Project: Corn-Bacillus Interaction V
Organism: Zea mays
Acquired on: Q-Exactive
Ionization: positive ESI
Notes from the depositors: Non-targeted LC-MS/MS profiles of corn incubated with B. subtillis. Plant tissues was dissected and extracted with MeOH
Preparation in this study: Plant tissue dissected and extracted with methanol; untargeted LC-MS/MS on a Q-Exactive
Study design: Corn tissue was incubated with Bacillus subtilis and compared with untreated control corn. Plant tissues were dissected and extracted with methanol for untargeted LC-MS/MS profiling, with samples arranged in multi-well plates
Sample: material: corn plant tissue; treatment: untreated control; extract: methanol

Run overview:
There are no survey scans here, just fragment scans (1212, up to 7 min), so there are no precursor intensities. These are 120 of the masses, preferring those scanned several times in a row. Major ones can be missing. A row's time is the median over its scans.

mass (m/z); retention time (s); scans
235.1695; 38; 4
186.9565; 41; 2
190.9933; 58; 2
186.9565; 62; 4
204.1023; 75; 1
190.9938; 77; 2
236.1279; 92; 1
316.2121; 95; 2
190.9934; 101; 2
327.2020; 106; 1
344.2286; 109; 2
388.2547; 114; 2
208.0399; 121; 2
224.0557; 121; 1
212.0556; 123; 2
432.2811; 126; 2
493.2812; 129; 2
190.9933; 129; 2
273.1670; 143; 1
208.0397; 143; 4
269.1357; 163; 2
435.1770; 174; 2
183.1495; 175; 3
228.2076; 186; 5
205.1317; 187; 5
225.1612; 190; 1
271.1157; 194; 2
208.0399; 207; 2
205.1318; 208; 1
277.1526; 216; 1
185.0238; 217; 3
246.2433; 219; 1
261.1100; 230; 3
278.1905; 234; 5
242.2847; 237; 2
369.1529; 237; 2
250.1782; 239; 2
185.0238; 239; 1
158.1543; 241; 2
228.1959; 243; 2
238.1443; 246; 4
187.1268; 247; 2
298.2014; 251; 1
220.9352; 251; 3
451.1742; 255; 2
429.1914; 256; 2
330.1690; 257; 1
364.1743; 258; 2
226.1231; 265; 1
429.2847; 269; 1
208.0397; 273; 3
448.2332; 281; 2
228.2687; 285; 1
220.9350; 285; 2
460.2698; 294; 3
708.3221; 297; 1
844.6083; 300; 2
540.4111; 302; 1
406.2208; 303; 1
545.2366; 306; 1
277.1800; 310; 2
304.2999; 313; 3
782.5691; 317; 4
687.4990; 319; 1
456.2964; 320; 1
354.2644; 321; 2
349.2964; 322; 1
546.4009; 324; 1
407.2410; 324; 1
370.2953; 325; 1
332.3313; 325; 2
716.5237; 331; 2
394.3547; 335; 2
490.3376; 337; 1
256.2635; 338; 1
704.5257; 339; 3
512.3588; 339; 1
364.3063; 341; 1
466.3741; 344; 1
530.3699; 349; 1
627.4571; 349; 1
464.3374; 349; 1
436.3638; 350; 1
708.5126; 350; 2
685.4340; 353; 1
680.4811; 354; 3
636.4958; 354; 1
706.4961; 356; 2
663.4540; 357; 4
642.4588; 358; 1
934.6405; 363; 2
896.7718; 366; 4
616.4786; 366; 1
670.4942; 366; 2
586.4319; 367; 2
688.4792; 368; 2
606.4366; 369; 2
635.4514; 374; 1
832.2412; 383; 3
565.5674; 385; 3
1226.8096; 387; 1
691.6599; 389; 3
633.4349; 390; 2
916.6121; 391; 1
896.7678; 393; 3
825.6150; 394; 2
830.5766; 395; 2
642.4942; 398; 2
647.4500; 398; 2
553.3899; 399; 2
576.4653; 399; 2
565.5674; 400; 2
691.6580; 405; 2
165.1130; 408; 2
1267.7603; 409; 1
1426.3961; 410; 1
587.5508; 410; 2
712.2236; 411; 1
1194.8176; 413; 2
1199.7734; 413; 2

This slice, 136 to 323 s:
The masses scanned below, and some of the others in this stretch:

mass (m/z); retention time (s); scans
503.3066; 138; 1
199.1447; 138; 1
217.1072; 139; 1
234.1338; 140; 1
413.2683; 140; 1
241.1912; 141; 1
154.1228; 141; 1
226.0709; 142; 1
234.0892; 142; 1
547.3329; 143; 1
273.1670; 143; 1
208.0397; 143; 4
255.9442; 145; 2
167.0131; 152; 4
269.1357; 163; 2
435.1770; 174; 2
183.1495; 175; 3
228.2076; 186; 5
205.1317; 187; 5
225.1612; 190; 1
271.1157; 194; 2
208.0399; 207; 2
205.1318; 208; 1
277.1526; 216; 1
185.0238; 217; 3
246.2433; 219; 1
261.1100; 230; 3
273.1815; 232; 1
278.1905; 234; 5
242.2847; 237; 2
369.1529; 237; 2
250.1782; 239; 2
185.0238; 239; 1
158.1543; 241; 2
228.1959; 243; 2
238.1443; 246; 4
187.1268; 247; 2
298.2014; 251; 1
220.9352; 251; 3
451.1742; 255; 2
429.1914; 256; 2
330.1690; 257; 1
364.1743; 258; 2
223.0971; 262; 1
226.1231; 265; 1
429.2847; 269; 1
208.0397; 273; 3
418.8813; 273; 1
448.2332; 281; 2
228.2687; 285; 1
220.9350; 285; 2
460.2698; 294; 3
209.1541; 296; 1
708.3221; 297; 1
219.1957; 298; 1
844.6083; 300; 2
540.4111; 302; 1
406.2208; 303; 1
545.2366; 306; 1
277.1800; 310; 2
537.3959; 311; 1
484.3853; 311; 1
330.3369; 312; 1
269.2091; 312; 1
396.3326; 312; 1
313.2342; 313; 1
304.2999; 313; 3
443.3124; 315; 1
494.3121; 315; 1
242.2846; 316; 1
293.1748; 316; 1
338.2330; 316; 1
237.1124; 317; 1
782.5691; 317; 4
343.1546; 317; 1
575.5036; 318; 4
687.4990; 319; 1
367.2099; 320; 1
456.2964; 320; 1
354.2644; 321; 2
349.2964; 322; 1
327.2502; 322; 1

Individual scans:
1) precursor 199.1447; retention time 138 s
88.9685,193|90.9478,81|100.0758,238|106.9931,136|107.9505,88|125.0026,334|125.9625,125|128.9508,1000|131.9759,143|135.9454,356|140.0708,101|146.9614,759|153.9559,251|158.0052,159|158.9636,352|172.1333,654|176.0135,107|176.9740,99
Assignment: Ion formula probably C10H19N2O2+. This spectrum alone may not be enough to confirm it. Much of the strong signal is not assigned to this ion.

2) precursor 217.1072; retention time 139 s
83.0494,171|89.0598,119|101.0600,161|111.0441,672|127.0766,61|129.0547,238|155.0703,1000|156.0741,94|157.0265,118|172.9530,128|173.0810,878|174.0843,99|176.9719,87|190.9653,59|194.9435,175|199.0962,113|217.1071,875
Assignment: Tentatively Lactone G (AA-DEG), O=C1CCCCC(=O)OCCOCCO1 (C10H16O5, [M+H]+).
Chance of each structure for C10H16O5 [M+H]+:
- 62% Lactone G (AA-DEG), O=C1CCCCC(=O)OCCOCCO1
- 38% none of these
Assigned peaks:
- m/z 83.0494 C5H7O+ loss of C5H10O4
- m/z 89.0598 C4H9O2+ loss of C6H8O3
- m/z 101.0600 C5H9O2+ loss of C5H8O3
- m/z 111.0441 C6H7O2+ loss of C4H10O3
- m/z 129.0547 C6H9O3+ loss of C4H8O2
- m/z 155.0703 C8H11O3+ loss of C2H6O2
- m/z 173.0810 C8H13O4+ loss of C2H4O
- m/z 199.0962 C10H15O4+ loss of H2O
- m/z 217.1071 precursor

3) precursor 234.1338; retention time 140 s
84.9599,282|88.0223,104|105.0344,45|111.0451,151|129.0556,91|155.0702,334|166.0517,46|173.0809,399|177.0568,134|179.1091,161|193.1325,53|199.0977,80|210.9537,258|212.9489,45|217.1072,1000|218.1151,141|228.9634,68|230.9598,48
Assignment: Comes out with scan 2, and together they fit one molecule, C10H16O5, as [M+H]+ there and [M+NH4]+ here. Tentatively Lactone G (AA-DEG), O=C1CCCCC(=O)OCCOCCO1 or a related isomer (C10H16O5, [M+NH4]+). This scan alone may not settle the call.
Chance of each structure for C10H16O5 [M+NH4]+:
- 27% Lactone G (AA-DEG), O=C1CCCCC(=O)OCCOCCO1
- 3% 9,10-dimethyl-1,4,7-trioxacycloundecane-8,11-dione, CC1C(=O)OCCOCCOC(=O)C1C
- 70% none of these
Assigned peaks:
- m/z 105.0344 C7H5O+
- m/z 111.0451 C6H7O2+
- m/z 129.0556 C6H9O3+ loss of C4H11NO2
- m/z 155.0702 C8H11O3+
- m/z 173.0809 C8H13O4+ loss of C2H7NO
- m/z 217.1072 C10H17O5+ loss of NH3

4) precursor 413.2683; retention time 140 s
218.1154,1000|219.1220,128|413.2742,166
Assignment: Ion formula probably C24H38NaO4+. This scan alone may not settle the call. Much of the strong signal is not assigned to this ion.

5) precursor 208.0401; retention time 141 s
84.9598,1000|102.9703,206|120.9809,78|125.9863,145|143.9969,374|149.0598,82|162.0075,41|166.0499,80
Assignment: Reads as calcium adduct ion (CaC7H10N3O2+).

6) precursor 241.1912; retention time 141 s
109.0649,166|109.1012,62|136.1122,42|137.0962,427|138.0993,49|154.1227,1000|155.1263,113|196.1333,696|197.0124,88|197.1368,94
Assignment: Ion C13H25N2O2+, likely [M+H]+ of C13H24N2O2; structure open.
Assigned peaks:
- m/z 109.0649 C7H9O+ loss of C6H16N2O
- m/z 109.1012 C8H13+ loss of C5H12N2O2
- m/z 136.1122 C9H14N+ loss of C4H11NO2
- m/z 137.0962 C9H13O+ loss of C4H12N2O
- m/z 154.1227 C9H16NO+ loss of C4H9NO
- m/z 196.1333 C11H18NO2+ loss of C2H7N

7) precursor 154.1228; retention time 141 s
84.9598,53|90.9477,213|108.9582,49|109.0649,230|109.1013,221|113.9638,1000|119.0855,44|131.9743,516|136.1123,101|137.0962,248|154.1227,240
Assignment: Composition C9H16NO+; not identified further. Much of the strong signal is not assigned to this ion.

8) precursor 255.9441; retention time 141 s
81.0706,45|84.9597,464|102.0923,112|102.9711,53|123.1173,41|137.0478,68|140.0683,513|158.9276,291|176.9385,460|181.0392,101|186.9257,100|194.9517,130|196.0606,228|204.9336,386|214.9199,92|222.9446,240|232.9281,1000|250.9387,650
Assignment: Likely inorganic or metal-containing ion.

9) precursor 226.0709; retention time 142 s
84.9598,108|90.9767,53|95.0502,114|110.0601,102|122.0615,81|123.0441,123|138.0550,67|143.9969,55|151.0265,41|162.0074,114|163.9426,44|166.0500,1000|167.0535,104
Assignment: Ion C10H12NO5+, likely [M+H]+ of C10H11NO5; structure open. This scan alone may not settle the call.
Assigned peaks:
- m/z 95.0502 C6H7O+ loss of C4H5NO4
- m/z 110.0601 C6H8NO+ loss of C4H4O4
- m/z 123.0441 C7H7O2+ loss of C3H5NO3
- m/z 138.0550 C7H8NO2+ loss of C3H4O3
- m/z 166.0500 C8H8NO3+ loss of C2H4O2

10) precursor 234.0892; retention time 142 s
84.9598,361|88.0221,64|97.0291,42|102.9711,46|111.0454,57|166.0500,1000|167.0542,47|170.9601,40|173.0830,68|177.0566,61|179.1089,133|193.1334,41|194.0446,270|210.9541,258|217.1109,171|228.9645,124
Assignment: Ion formula probably C11H17KNO2+. This ion alone may not settle the call. Much of the strong signal is not assigned to this ion.

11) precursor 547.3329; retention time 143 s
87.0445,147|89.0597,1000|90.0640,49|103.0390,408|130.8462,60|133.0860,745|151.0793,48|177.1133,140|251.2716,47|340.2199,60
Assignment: [M+H]+ of C24H50O13, probably dodecaethylene glycol, OCCOCCOCCOCCOCCOCCOCCOCCOCCOCCOCCOCCO. Likely class: Organooxygen compounds.
Chance of each structure for C24H50O13 [M+H]+:
- 81% dodecaethylene glycol, OCCOCCOCCOCCOCCOCCOCCOCCOCCOCCOCCOCCO
- 19% none of these
Assigned peaks:
- m/z 87.0445 C4H7O2+
- m/z 89.0597 C4H9O2+ from *CCOCCO
- m/z 103.0390 C4H7O3+
- m/z 133.0860 C6H13O3+ from *CCOCCOCCO
- m/z 177.1133 C8H17O4+ from *CCOCCOCCOCCO

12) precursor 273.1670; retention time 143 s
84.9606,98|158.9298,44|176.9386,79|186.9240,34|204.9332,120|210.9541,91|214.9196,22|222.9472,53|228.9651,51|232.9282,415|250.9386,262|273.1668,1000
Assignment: Likely inorganic or metal-containing ion.

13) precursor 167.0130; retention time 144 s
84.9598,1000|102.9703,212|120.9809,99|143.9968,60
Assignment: Reads as calcium adduct ion (CaC5H7N2O2+).

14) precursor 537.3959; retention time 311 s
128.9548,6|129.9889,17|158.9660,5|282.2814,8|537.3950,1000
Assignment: Ion formula probably C35H53O4+. This scan alone may not settle the call.

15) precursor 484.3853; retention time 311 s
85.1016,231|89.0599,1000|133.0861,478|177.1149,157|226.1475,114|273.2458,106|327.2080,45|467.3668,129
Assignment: Tentatively CCCCCCCCCCOCCOCCOCCOCCOCCOCCOCCO or a related isomer (C24H50O8, [M+NH4]+). Likely class: Organooxygen compounds.
Assigned peaks:
- m/z 85.1016 C6H13+
- m/z 89.0599 C4H9O2+
- m/z 133.0861 C6H13O3+
- m/z 177.1149 C11H15NO+•

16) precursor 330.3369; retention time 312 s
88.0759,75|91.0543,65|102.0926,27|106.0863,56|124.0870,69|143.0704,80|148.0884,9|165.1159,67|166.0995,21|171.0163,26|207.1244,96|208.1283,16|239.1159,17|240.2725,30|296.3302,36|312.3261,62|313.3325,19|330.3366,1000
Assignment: Composition C20H44NO2+; not identified further. This scan alone may not settle the call.

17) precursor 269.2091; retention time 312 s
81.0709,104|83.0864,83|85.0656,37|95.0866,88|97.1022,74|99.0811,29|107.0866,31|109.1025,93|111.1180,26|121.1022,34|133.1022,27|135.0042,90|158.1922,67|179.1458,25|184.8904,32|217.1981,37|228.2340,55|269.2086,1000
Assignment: Not annotated.

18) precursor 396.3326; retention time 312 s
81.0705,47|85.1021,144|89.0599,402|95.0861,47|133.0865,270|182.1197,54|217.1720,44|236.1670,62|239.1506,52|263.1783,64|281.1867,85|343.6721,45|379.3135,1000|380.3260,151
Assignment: Composition C20H46NO6+; not identified further. This scan alone may not settle the call. Much of the strong signal is not assigned to this ion.

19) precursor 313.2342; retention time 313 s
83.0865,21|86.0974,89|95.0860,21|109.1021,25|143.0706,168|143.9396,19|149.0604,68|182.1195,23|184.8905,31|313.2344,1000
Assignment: No annotation.

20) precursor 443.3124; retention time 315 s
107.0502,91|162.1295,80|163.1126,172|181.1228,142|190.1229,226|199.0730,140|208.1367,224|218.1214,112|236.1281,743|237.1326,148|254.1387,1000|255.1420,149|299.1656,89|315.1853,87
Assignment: Ion formula probably C23H43N2O6+. This ion alone may not settle the call.
Assigned peaks:
- m/z 107.0502 C7H7O+
- m/z 163.1126 C11H15O+
- m/z 181.1228 C11H17O2+
- m/z 190.1229 C12H16NO+
- m/z 236.1281 C13H18NO3+
- m/z 254.1387 C13H20NO4+ loss of C10H23NO2

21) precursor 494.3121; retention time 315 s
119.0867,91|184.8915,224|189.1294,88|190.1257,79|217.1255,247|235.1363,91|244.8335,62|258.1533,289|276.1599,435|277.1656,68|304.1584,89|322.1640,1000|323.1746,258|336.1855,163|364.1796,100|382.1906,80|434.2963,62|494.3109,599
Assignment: Composition C27H44NO7+; not identified further. This scan alone may not settle the call.
Assigned peaks:
- m/z 276.1599 C16H22NO3+
- m/z 322.1640 C17H24NO5+ loss of C10H20O2
- m/z 494.3109 precursor

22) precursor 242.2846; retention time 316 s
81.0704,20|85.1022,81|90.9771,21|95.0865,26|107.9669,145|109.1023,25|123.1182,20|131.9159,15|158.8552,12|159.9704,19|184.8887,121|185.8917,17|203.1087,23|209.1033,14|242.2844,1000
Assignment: Composition C16H36N+; not identified further. This scan alone may not settle the call.

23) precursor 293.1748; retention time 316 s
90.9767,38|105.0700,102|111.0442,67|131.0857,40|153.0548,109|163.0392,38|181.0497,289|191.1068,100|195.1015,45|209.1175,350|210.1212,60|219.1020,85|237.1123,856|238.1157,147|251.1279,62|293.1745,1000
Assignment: Ion C17H25O4+, likely [M+H]+ of C17H24O4; structure open.
Assigned peaks:
- m/z 105.0700 C8H9+ loss of C9H16O4
- m/z 111.0442 C6H7O2+ loss of C11H18O2
- m/z 131.0857 C10H11+ loss of C7H14O4
- m/z 153.0548 C8H9O3+ loss of C9H16O
- m/z 163.0392 C9H7O3+ loss of C8H18O
- m/z 181.0497 C9H9O4+ loss of C8H16
- m/z 191.1068 C12H15O2+ loss of C5H10O2
- m/z 195.1015 C11H15O3+ loss of C6H10O
- m/z 209.1175 C12H17O3+ loss of C5H8O
- m/z 219.1020 C13H15O3+ loss of C4H10O
- m/z 237.1123 C13H17O4+ loss of C4H8
- m/z 251.1279 C14H19O4+ loss of C3H6
- m/z 293.1745 precursor

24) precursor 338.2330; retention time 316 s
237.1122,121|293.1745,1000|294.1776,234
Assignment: Ion formula probably C19H32NO4+. This ion alone may not settle the call.
Assigned peaks:
- m/z 237.1122 C13H17O4+ loss of C6H15N
- m/z 293.1745 C17H25O4+ loss of C2H7N

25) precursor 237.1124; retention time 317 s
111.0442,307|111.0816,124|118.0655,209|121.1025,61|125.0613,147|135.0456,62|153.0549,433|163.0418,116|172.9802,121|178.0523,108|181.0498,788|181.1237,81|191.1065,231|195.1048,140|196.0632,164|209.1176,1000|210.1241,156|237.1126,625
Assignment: Composition C13H17O4+; not identified further. This scan alone may not settle the call.
Assigned peaks:
- m/z 111.0442 C6H7O2+ loss of C7H10O2
- m/z 153.0549 C8H9O3+ loss of C5H8O
- m/z 181.0498 C9H9O4+ loss of C4H8
- m/z 191.1065 C12H15O2+ loss of CH2O2
- m/z 209.1176 C12H17O3+ loss of CO
- m/z 237.1126 precursor

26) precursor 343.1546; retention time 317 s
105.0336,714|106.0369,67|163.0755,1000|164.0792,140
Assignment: Tentatively Di(propylene glycol) dibenzoate, CC(COCC(C)OC(=O)c1ccccc1)OC(=O)c1ccccc1 (C20H22O5, [M+H]+). Likely class: Benzene and substituted derivatives.
Chance of each structure for C20H22O5 [M+H]+:
- 61% Di(propylene glycol) dibenzoate, CC(COCC(C)OC(=O)c1ccccc1)OC(=O)c1ccccc1
- 11% 2-(2-benzoyloxypropoxy)propyl benzoate, CC(COC(=O)c1ccccc1)OCC(C)OC(=O)c1ccccc1
- 10% 3-(3-benzoyloxypropoxy)propyl benzoate, O=C(OCCCOCCCOC(=O)c1ccccc1)c1ccccc1
- 9% 2-(1-benzoyloxypropan-2-yloxy)propyl benzoate, CC(COC(=O)c1ccccc1)OC(C)COC(=O)c1ccccc1
- 9% none of these
Assigned peaks:
- m/z 105.0336 C7H5O+
- m/z 163.0755 C10H11O2+ loss of C10H12O3

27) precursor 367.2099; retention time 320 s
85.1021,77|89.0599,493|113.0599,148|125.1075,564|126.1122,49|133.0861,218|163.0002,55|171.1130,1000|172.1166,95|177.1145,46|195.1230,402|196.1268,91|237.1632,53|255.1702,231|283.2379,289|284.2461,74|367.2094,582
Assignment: No confident match or formula.

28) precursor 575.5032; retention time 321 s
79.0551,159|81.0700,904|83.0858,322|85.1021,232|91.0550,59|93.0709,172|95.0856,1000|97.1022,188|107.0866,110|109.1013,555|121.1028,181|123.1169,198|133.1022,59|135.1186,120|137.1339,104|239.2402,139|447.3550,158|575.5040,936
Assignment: Formula candidates: C37H67O4+ 0.41.

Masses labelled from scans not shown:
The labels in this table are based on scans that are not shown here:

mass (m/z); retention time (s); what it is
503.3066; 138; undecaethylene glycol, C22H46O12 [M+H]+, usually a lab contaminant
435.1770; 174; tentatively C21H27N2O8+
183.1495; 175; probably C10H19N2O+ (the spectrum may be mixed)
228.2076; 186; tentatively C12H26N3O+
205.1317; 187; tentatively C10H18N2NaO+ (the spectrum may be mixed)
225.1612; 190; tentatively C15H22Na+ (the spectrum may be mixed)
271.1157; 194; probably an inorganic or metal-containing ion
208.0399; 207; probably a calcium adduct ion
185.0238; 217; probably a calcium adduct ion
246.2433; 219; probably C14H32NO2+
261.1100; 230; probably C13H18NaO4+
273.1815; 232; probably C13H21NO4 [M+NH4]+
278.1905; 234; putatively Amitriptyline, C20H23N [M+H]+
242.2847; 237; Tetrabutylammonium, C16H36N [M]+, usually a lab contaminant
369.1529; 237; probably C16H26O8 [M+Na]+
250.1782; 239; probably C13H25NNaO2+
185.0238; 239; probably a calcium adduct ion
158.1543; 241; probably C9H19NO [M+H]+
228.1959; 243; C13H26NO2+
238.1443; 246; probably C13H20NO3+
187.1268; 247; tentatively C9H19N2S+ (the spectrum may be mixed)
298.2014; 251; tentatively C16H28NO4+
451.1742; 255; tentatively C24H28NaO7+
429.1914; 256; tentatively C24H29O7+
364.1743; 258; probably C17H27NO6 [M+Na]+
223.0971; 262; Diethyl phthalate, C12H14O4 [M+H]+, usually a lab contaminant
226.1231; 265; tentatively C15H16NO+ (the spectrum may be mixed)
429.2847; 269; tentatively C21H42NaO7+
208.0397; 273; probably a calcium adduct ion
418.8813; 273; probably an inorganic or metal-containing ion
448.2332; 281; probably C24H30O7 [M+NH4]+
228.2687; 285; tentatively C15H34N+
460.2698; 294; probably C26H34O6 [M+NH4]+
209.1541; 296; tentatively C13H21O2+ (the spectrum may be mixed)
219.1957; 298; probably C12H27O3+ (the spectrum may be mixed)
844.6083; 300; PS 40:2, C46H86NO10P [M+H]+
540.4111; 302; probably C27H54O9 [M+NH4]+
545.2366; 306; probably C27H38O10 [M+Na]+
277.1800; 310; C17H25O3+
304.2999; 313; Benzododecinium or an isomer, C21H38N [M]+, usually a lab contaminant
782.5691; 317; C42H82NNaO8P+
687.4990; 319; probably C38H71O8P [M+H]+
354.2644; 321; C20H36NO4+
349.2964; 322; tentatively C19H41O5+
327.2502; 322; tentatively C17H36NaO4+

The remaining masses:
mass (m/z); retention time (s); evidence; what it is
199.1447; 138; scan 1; tentatively C10H19N2O2+ (the spectrum may be mixed)
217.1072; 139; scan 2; tentatively Lactone G (AA-DEG), C10H16O5 [M+H]+, usually a lab contaminant
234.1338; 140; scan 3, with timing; probably [M+NH4]+ of the molecule that gives 217.1072 (tentatively Lactone G (AA-DEG)), usually a lab contaminant
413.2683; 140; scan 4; tentatively C24H38NaO4+ (the spectrum may be mixed)
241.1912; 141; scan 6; probably C13H24N2O2 [M+H]+
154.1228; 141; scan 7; probably C9H16NO+ (the spectrum may be mixed)
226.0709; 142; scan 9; probably C10H11NO5 [M+H]+
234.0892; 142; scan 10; tentatively C11H17KNO2+ (the spectrum may be mixed)
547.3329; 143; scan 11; likely dodecaethylene glycol, C24H50O13 [M+H]+, usually a lab contaminant
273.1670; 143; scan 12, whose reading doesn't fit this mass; unassigned
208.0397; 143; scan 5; probably a calcium adduct ion
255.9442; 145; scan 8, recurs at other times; probably an inorganic or metal-containing ion (perhaps background, or a peak's tail)
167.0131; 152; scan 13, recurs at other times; probably a calcium adduct ion (perhaps background, or a peak's tail)
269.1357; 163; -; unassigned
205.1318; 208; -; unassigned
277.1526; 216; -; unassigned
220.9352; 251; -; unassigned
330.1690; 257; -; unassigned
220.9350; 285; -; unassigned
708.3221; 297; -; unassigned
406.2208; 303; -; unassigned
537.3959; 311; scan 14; tentatively C35H53O4+
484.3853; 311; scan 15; tentatively CCCCCCCCCCOCCOCCOCCOCCOCCOCCOCCO or an isomer, C24H50O8 [M+NH4]+, usually a lab contaminant
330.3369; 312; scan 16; probably C20H44NO2+
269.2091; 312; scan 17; unassigned
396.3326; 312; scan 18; probably C20H46NO6+ (the spectrum may be mixed)
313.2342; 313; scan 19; unassigned
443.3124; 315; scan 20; tentatively C23H43N2O6+
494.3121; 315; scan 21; probably C27H44NO7+
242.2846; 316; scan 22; probably C16H36N+
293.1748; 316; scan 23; probably C17H24O4 [M+H]+
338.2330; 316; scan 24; tentatively C19H32NO4+
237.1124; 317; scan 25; probably C13H17O4+
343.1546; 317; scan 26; tentatively Di(propylene glycol) dibenzoate, C20H22O5 [M+H]+, usually a lab contaminant
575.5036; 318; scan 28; unassigned
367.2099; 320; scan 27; unassigned
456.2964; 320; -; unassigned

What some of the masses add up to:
- At 139 s, 2 masses probably come from one molecule, tentatively Lactone G (AA-DEG) (C10H16O5), usually a lab contaminant: 217.1072 [M+H]+ and 234.1338 [M+NH4]+.